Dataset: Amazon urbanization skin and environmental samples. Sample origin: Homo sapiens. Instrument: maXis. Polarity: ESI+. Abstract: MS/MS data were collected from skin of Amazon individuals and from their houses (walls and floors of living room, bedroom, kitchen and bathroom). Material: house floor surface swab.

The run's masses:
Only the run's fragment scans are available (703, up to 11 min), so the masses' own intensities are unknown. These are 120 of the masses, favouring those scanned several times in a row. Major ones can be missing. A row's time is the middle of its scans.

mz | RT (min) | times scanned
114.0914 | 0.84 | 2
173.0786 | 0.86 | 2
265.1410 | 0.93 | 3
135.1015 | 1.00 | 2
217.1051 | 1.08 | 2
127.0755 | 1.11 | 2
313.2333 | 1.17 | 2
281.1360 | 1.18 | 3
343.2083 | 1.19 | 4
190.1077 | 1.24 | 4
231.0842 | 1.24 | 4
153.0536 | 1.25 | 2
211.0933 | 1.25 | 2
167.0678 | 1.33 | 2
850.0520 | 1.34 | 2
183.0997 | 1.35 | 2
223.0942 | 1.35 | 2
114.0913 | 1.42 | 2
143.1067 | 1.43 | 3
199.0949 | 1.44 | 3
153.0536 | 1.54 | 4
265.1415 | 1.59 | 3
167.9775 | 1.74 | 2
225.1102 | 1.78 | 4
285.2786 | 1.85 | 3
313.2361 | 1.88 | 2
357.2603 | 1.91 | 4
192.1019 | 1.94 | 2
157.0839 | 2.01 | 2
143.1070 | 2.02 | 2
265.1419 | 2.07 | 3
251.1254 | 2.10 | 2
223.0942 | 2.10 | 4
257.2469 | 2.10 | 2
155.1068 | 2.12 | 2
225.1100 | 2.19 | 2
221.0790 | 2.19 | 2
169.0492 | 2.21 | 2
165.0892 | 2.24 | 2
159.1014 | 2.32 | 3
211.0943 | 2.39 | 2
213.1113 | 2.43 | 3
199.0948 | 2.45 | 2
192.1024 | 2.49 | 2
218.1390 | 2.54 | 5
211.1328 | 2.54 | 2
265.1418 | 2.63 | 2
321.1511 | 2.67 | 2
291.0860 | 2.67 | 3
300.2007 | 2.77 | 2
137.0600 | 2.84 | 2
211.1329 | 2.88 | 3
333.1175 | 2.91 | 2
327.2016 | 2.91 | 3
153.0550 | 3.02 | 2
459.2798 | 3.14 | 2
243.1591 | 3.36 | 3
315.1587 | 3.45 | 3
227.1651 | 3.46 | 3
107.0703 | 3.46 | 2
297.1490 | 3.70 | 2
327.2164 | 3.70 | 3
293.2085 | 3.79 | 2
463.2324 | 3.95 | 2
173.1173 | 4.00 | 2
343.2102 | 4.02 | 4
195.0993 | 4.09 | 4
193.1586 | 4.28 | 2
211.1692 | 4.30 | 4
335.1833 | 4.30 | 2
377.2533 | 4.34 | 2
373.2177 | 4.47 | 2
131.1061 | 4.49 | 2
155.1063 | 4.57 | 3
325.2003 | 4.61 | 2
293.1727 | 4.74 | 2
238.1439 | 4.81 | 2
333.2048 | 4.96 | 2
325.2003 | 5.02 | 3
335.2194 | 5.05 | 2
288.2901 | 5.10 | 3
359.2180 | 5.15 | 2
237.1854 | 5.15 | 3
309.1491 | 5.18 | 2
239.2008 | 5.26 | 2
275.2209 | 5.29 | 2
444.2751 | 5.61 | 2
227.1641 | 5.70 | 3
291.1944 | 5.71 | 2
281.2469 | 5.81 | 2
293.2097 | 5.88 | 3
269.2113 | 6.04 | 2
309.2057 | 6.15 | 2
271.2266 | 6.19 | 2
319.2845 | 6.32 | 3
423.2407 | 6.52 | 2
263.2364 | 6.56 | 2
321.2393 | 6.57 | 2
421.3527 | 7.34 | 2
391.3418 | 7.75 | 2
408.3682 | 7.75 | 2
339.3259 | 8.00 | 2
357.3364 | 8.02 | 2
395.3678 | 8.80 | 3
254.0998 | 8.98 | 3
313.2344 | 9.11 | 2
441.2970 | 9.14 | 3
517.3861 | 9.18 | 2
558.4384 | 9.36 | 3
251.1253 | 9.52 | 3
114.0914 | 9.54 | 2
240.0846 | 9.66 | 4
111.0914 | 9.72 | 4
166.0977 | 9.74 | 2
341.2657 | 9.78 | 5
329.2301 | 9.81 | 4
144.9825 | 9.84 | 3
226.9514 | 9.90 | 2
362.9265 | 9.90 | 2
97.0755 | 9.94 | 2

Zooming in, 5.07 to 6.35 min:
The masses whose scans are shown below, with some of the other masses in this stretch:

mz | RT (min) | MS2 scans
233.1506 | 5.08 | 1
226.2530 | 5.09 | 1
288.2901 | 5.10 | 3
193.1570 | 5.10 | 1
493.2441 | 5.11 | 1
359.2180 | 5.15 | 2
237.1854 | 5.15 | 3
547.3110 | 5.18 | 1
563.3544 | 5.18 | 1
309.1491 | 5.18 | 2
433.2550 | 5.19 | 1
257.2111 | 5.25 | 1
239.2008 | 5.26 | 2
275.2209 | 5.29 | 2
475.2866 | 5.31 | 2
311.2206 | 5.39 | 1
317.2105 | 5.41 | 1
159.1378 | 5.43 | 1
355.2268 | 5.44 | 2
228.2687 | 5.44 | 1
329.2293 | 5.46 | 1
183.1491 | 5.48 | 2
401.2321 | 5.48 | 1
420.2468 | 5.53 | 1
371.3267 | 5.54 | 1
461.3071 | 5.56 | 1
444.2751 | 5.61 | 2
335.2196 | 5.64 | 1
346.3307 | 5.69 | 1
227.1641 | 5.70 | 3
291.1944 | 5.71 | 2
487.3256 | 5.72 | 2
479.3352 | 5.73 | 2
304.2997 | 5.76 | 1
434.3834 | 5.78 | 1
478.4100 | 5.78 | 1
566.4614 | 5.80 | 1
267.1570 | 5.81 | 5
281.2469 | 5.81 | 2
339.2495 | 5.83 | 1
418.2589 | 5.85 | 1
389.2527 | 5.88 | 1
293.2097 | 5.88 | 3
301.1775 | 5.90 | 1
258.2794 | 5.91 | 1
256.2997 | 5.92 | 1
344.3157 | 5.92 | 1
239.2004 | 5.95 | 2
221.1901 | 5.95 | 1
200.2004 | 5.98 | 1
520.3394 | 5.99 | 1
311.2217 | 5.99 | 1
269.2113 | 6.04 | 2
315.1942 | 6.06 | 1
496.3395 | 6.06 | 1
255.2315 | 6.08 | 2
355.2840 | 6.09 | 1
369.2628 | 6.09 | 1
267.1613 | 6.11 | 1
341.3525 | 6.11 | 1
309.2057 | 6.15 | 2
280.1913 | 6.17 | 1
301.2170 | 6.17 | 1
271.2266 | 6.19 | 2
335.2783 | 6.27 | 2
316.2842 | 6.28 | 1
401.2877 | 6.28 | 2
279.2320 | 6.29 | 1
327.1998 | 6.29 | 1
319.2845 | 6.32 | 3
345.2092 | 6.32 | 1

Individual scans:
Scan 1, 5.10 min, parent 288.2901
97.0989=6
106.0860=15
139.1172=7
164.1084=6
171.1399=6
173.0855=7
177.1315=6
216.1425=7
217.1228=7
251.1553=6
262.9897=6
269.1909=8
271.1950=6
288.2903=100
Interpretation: Ion formula C17H38NO2+; adduct and structure open.

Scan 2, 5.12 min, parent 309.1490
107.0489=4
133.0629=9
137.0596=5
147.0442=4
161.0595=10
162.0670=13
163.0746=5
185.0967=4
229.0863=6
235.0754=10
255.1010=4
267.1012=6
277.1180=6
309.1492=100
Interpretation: Ion C20H21O3+, likely [M+H]+ of C20H20O3; structure open.
Peaks:
  m/z 309.1492 C20H21O3+ (precursor)
  m/z 267.1012 C17H15O3+ (C3H6 lost)
  m/z 255.1010 C16H15O3+ (C4H6 lost)
  m/z 235.0754 C16H11O2+ (C4H10O lost)
  m/z 229.0863 C14H13O3+ (C6H8 lost)
  m/z 185.0967 C13H13O+ (C7H8O2 lost)
  m/z 163.0746 C10H11O2+ (C10H10O lost)
  m/z 162.0670 C10H10O2+•
  m/z 161.0595 C10H9O2+ (C10H12O lost)
  m/z 147.0442 C9H7O2+ (C11H14O lost)
  m/z 137.0596 C8H9O2+ (C12H12O lost)
  m/z 107.0489 C7H7O+

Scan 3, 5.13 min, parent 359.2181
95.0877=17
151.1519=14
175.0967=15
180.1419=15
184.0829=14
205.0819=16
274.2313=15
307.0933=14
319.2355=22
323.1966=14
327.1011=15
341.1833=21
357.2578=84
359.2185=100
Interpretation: Losses from the precursor: 2 H2O to 323.1966. Formula: undetermined. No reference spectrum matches.

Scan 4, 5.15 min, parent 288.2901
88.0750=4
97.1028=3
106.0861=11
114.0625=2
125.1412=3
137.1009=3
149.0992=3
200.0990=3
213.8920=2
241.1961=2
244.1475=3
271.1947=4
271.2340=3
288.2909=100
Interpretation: Ion formula C17H38NO2+; adduct and structure open.

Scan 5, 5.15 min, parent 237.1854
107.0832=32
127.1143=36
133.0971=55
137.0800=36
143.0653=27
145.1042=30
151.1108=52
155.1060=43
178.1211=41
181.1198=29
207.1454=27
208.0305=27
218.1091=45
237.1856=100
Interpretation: Ion formula C15H25O2+; adduct and structure open. Some main peaks are unassigned, so the spectrum may be mixed.

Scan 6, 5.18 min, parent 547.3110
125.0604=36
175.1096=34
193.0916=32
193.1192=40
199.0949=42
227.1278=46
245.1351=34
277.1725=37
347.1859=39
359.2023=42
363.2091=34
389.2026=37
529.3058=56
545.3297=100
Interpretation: Fragments with one fitting formula: 125.0604 C7H9O2+. Formula: undetermined. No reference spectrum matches.

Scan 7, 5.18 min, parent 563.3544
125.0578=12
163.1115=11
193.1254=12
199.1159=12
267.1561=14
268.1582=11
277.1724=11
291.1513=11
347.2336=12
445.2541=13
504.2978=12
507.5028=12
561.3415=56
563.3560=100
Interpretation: Formula: undetermined. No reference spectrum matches.

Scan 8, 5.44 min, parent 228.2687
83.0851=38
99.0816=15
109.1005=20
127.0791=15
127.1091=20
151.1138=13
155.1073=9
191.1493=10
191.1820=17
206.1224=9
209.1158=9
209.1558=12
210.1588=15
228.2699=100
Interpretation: Best ion formula, uncertain: C15H34N+.

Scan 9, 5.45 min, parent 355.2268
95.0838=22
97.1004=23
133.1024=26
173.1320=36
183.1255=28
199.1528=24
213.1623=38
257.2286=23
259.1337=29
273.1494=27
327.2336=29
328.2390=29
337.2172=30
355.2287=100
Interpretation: Ion formula C23H31O3+; adduct and structure open.

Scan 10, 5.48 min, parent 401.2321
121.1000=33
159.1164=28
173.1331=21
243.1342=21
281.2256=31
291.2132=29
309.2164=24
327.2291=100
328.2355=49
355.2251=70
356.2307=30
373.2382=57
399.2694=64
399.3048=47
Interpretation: Losses from the precursor: CO to 373.2382, CH2O2 to 355.2251. Fragments with one fitting formula: 173.1331 C13H17+, 159.1164 C12H15+. Formula: undetermined. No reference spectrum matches.

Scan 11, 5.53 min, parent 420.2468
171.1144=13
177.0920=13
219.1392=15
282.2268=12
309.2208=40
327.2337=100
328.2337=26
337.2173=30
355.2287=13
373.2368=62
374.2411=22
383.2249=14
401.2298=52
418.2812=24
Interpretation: Formula: undetermined. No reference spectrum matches.

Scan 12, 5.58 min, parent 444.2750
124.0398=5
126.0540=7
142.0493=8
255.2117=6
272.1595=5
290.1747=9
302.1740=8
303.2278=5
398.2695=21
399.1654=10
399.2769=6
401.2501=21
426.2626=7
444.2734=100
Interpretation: Best ion formula, uncertain: C26H38NO5+.

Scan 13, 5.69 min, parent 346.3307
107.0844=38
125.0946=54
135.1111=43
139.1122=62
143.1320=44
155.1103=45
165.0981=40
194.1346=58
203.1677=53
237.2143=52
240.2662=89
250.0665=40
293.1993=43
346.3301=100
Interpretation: Best ion formula, uncertain: C20H44NO3+. Some main peaks are unassigned, so the spectrum may be mixed.

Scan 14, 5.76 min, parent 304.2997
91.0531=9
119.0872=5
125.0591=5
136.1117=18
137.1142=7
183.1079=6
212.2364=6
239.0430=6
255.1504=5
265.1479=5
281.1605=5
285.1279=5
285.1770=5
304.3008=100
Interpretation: Best ion formula, uncertain: C21H38N+.

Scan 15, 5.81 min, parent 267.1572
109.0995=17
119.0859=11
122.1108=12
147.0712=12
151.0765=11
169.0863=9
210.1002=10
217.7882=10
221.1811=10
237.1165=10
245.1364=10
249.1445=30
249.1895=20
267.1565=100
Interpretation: Best ion formula, uncertain: C13H24NaO4+. The call may need more than this one scan.

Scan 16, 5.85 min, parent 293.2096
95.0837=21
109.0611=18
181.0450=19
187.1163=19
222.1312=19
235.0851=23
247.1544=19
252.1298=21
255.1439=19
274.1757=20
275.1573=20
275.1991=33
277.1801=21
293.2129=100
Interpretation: Ion formula C18H29O3+; adduct and structure open. This scan alone may not settle the call. Some main peaks are unassigned, so the spectrum may be mixed.

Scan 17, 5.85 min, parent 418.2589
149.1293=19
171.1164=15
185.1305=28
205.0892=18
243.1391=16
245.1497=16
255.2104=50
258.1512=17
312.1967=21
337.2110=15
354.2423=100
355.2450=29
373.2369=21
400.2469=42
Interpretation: Best ion formula, uncertain: C24H36NO5+.
Peaks:
  m/z 400.2469 C24H34NO4+ (H2O lost)
  m/z 373.2369 C23H33O4+ (CH3NO lost)
  m/z 354.2423 C23H32NO2+ (CH2O2 + H2O lost)
  m/z 312.1967 C20H26NO2+ (C4H10O3 lost)
  m/z 255.2104 C19H27+ (C5H9NO5 lost)
  m/z 243.1391 C16H19O2+ (C8H17NO3 lost)
  m/z 205.0892 C15H11N+•
  m/z 171.1164 C13H15+

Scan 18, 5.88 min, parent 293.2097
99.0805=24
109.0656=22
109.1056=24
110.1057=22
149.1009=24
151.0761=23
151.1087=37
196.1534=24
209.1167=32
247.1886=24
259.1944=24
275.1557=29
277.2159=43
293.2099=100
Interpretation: Ion formula C18H29O3+; adduct and structure open. This scan alone may not settle the call. Some main peaks are unassigned, so the spectrum may be mixed.

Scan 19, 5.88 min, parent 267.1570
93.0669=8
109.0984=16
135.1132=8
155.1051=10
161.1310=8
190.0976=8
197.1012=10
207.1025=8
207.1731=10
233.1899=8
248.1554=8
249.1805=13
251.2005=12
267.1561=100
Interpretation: Best ion formula, uncertain: C13H24NaO4+.

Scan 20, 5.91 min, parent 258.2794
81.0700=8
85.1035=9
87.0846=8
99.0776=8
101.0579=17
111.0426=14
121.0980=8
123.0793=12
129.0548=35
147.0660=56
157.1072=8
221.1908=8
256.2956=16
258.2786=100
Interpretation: Best ion formula, uncertain: C16H36NO+.

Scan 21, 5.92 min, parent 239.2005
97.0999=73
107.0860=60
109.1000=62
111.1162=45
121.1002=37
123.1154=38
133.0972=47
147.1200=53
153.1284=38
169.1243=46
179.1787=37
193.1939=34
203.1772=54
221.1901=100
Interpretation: Ion formula C15H27O2+; adduct and structure open.

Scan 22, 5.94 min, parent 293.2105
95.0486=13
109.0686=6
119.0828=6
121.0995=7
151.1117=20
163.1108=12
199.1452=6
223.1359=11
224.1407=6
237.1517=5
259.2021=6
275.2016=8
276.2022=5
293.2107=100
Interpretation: Ion formula C18H29O3+; adduct and structure open.

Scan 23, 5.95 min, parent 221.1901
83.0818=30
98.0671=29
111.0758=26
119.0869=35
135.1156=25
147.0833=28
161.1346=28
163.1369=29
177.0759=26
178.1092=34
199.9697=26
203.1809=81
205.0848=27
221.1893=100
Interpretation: Ion formula C15H25O+; adduct and structure open. Some main peaks are unassigned, so the spectrum may be mixed.

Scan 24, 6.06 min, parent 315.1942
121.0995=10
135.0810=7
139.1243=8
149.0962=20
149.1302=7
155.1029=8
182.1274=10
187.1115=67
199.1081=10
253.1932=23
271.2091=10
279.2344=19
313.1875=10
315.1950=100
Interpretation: [M+H]+ of C20H26O3; a weak lead is CC(C)c1ccc2c(c1)C(=O)CC1C(C)(C(=O)O)CCCC21C or something close to it. This scan alone may not settle the call.
Possible structures for C20H26O3 [M+H]+ (probability):
  CC(C)c1ccc2c(c1)C(=O)CC1C(C)(C(=O)O)CCCC21C: 43%
  CC(C)c1ccc2c(c1)C(=O)CC1C(C)(C)CCCC21C(=O)O: 4%
  CC(C)c1ccc2c(c1)C(=O)CC1C(C)(OC=O)CCCC21C: 3%
  CC(C)c1ccc2c(c1)CC(=O)C1C(C)(C(=O)O)CCCC21C: 3%
  CC(C)c1ccc2c(c1)C(=O)CC1(C)C(C(=O)O)CCCC21C: 3%
  something else: 44%
Peaks:
  m/z 315.1950 C20H27O3+ (precursor)
  m/z 253.1932 C19H25+ (CH2O3 lost)
  m/z 187.1115 C13H15O+ (C7H12O2 lost)
  m/z 149.0962 C10H13O+ (C10H14O2 lost)
  m/z 135.0810 C9H11O+ (C11H16O2 lost)

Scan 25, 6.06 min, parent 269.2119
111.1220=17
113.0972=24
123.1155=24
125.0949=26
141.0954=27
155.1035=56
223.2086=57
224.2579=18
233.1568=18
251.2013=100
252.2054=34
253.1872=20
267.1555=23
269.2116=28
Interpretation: Best ion formula, uncertain: C16H29O3+. Some main peaks are unassigned, so the spectrum may be mixed.

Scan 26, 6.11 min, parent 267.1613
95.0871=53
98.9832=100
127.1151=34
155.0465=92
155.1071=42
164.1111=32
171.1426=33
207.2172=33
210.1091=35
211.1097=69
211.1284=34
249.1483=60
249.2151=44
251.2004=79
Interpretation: Fragments with one fitting formula: 155.1071 C9H15O2+. Formula: undetermined. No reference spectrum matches.

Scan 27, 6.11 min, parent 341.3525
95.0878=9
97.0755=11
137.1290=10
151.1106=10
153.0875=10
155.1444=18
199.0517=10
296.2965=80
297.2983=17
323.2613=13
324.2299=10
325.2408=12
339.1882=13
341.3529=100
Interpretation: Fragments with one fitting formula: 97.0755 C5H9N2+. Formula: undetermined. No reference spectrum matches.

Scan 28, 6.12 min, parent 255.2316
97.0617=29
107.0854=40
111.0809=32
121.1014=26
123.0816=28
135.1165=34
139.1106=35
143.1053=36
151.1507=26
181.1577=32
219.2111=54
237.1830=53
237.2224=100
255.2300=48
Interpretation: Tentatively the lipid FA 16:1 (C16H30O2, [M+H]+).

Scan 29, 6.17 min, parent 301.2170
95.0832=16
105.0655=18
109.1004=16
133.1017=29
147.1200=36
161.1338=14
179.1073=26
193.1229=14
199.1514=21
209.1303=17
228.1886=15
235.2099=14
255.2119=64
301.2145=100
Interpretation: Ion formula C20H29O2+; adduct and structure open.

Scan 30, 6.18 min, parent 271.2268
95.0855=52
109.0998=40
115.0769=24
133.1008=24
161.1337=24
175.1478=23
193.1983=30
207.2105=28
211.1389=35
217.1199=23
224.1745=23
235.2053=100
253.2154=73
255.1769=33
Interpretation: Losses from the precursor: H2O to 253.2154, 2 H2O to 235.2053, CH2O2 + H2O to 207.2105. Candidate ion formulas, none certain: C16H31O3+, score 0.79. If C16H31O3+: assigned ions: 253.2154 C16H29O2+, 235.2053 C16H27O+, 207.2105 C15H27+, 175.1478 C13H19+, 133.1008 C10H13+, 95.0855 C7H11+. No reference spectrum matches.

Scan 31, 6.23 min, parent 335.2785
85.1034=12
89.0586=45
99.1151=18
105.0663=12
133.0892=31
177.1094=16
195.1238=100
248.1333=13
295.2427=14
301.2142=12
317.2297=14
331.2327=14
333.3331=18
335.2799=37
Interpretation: Best ion formula, uncertain: C18H39O5+. Some main peaks are unassigned, so the spectrum may be mixed.

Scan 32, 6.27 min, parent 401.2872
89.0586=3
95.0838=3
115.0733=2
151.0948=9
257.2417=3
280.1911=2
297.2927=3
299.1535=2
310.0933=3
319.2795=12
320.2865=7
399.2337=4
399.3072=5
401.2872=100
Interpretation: Fragments with one fitting formula: 89.0586 C4H9O2+. Possible markers: 89.0586 (polyethylene glycol unit). Formula: undetermined. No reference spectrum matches.

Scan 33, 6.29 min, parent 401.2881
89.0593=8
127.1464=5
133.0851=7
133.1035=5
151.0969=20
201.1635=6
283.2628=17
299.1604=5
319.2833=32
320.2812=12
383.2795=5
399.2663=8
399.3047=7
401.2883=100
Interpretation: Fragments with one fitting formula: 89.0593 C4H9O2+. Possible markers: 89.0593 (polyethylene glycol unit). Formula: undetermined. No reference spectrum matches.

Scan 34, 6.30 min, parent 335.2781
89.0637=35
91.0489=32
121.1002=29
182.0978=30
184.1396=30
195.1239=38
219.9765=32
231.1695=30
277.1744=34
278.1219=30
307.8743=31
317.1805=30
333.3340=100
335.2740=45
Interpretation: Best ion formula, uncertain: C18H39O5+. This scan alone may not settle the call. Some main peaks are unassigned, so the spectrum may be mixed.

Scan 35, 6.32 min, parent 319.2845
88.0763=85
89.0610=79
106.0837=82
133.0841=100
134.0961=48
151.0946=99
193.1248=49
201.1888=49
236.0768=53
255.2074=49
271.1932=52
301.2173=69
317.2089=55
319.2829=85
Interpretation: Best ion formula, uncertain: C18H39O4+. The call may need more than this one scan. Some main peaks are unassigned, so the spectrum may be mixed.

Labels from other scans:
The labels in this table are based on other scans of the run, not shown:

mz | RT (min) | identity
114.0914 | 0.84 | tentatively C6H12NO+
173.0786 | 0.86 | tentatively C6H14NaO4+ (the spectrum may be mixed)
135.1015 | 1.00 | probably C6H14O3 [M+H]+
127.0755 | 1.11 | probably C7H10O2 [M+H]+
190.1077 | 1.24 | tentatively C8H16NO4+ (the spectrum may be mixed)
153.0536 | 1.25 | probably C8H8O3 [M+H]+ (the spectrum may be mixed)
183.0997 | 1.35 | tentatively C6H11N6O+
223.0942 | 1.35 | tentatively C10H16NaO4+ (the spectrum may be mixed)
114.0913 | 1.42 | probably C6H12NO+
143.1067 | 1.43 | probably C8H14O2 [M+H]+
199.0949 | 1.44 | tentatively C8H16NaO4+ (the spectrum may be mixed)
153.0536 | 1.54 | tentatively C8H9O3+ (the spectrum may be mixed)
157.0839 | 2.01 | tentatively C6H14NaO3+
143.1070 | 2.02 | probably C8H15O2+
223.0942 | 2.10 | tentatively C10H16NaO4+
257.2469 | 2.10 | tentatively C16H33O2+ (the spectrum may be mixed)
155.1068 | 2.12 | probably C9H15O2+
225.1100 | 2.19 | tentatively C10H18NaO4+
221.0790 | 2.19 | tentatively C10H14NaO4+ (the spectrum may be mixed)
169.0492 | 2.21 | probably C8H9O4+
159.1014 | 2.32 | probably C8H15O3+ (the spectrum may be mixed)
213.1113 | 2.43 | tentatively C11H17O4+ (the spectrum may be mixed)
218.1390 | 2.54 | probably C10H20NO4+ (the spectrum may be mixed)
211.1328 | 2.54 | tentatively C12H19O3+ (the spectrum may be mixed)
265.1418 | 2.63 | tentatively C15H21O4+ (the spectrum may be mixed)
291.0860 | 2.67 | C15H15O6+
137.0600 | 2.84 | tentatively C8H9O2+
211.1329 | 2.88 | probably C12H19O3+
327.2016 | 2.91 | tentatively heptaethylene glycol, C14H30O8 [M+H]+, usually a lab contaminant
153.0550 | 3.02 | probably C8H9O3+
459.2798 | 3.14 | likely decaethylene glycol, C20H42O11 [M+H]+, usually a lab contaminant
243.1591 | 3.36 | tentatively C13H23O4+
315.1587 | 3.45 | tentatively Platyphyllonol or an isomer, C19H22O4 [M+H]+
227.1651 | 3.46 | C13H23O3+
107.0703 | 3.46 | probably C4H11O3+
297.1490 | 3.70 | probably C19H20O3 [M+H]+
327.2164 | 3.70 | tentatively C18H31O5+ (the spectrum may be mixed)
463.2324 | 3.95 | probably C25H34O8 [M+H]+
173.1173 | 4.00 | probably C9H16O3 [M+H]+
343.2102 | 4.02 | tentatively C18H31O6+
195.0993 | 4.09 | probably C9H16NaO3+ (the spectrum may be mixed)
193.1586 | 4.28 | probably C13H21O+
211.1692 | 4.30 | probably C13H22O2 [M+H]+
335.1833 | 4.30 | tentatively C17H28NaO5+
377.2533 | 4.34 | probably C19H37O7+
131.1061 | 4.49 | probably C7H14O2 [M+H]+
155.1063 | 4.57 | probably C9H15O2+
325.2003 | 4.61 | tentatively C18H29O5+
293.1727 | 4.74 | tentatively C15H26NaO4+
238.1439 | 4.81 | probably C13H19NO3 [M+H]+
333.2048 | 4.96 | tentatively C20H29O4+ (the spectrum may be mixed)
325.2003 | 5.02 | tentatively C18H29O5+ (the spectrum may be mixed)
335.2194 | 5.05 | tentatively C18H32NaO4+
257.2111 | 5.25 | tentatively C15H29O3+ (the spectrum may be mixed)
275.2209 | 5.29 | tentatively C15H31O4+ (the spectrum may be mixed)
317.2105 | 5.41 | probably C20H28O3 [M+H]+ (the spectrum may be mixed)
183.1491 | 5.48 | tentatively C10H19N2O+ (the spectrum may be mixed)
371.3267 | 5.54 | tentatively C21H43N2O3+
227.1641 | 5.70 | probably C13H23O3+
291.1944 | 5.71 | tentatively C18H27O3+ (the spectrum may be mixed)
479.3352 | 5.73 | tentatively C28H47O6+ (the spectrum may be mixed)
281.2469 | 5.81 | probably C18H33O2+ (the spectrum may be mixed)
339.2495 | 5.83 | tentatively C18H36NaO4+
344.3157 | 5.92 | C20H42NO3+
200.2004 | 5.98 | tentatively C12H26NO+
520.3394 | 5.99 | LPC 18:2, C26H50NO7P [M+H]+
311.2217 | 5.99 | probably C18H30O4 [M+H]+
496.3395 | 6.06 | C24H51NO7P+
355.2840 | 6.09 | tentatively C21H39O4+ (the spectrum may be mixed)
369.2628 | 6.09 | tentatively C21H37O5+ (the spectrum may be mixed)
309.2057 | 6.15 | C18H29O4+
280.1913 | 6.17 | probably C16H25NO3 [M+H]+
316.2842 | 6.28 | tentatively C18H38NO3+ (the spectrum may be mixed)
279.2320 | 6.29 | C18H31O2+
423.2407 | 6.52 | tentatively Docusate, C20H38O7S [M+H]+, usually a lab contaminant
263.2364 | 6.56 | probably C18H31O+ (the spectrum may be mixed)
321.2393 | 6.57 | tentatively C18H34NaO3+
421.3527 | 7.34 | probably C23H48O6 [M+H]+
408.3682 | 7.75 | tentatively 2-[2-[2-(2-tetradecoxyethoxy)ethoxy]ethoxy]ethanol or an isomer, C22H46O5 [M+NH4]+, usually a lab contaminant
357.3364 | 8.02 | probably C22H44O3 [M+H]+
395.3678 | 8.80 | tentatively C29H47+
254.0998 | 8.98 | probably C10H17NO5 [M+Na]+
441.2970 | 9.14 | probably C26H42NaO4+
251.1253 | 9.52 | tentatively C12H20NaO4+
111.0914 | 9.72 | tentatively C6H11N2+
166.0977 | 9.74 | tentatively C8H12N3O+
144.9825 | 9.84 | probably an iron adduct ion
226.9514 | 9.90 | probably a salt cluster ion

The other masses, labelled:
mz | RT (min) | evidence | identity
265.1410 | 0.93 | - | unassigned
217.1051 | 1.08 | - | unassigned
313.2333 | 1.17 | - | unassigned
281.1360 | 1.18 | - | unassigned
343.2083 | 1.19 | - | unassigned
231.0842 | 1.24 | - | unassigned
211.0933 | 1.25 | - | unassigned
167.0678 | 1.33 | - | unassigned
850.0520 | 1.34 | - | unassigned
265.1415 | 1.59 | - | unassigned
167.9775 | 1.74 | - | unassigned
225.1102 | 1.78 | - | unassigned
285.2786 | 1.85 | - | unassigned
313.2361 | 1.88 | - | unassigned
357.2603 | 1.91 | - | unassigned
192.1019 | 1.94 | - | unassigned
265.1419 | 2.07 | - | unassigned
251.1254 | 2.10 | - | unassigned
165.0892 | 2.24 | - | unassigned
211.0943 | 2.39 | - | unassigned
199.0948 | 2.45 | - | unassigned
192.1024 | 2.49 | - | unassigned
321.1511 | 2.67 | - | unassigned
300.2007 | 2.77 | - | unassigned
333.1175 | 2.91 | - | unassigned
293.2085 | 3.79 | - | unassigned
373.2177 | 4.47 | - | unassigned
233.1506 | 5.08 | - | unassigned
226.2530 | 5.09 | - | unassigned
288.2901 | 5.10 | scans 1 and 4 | probably C17H38NO2+
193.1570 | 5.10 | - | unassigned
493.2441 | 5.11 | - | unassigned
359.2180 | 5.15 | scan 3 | unassigned
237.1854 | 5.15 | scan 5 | probably C15H25O2+ (the spectrum may be mixed)
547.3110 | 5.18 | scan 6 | unassigned
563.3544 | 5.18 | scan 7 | unassigned
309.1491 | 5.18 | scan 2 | probably C20H20O3 [M+H]+
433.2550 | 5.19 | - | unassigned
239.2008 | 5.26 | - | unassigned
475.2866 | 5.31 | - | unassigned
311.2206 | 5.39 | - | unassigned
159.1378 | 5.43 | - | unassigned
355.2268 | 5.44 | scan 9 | probably C23H31O3+
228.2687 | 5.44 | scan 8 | tentatively C15H34N+
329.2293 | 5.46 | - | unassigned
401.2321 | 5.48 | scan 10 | unassigned
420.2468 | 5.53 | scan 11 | unassigned
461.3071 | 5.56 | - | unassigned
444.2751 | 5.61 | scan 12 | tentatively C26H38NO5+
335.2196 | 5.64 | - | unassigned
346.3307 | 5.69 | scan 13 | tentatively C20H44NO3+ (the spectrum may be mixed)
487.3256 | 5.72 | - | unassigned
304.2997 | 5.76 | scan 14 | tentatively C21H38N+
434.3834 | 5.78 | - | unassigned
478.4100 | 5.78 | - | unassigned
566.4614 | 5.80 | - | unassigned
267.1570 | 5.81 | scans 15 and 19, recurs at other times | tentatively C13H24NaO4+ (perhaps background, or a peak's tail)
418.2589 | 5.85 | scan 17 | tentatively C24H36NO5+
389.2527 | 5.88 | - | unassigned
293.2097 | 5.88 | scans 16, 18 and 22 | probably C18H29O3+ (the spectrum may be mixed)
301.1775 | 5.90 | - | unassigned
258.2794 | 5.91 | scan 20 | tentatively C16H36NO+
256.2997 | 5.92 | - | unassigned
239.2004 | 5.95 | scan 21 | probably C15H27O2+
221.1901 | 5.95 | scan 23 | probably C15H25O+ (the spectrum may be mixed)
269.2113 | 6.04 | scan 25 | tentatively C16H29O3+ (the spectrum may be mixed)
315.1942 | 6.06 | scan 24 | tentatively CC(C)c1ccc2c(c1)C(=O)CC1C(C)(C(=O)O)CCCC21C or an isomer, C20H26O3 [M+H]+
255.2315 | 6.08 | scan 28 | tentatively FA 16:1, C16H30O2 [M+H]+
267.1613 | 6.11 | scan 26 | unassigned
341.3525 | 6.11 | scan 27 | unassigned
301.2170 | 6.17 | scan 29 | probably C20H29O2+
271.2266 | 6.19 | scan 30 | unassigned
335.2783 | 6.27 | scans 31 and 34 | tentatively C18H39O5+ (the spectrum may be mixed)
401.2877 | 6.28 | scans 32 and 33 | unassigned
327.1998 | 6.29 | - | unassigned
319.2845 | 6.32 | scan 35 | tentatively C18H39O4+ (the spectrum may be mixed)
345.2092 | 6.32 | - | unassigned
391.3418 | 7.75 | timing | probably [M+H]+ of the molecule that gives 408.3682 (C22H46O5), usually a lab contaminant
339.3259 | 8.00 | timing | probably [M+H-H2O]+ of the molecule that gives 357.3364 (C22H44O3)
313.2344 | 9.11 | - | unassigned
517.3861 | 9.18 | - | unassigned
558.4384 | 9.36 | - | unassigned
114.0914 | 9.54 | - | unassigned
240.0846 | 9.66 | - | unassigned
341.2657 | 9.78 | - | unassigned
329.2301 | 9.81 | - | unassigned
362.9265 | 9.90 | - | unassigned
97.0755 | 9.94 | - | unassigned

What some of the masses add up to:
- At 7.75 min, 2 masses probably come from one molecule, tentatively 2-[2-[2-(2-tetradecoxyethoxy)ethoxy]ethoxy]ethanol or an isomer (C22H46O5), usually a lab contaminant: 408.3682 [M+NH4]+ and 391.3418 [M+H]+.
- At 8.02 min, 2 masses probably come from one molecule, C22H44O3: 357.3364 [M+H]+ and 339.3259 [M+H-H2O]+.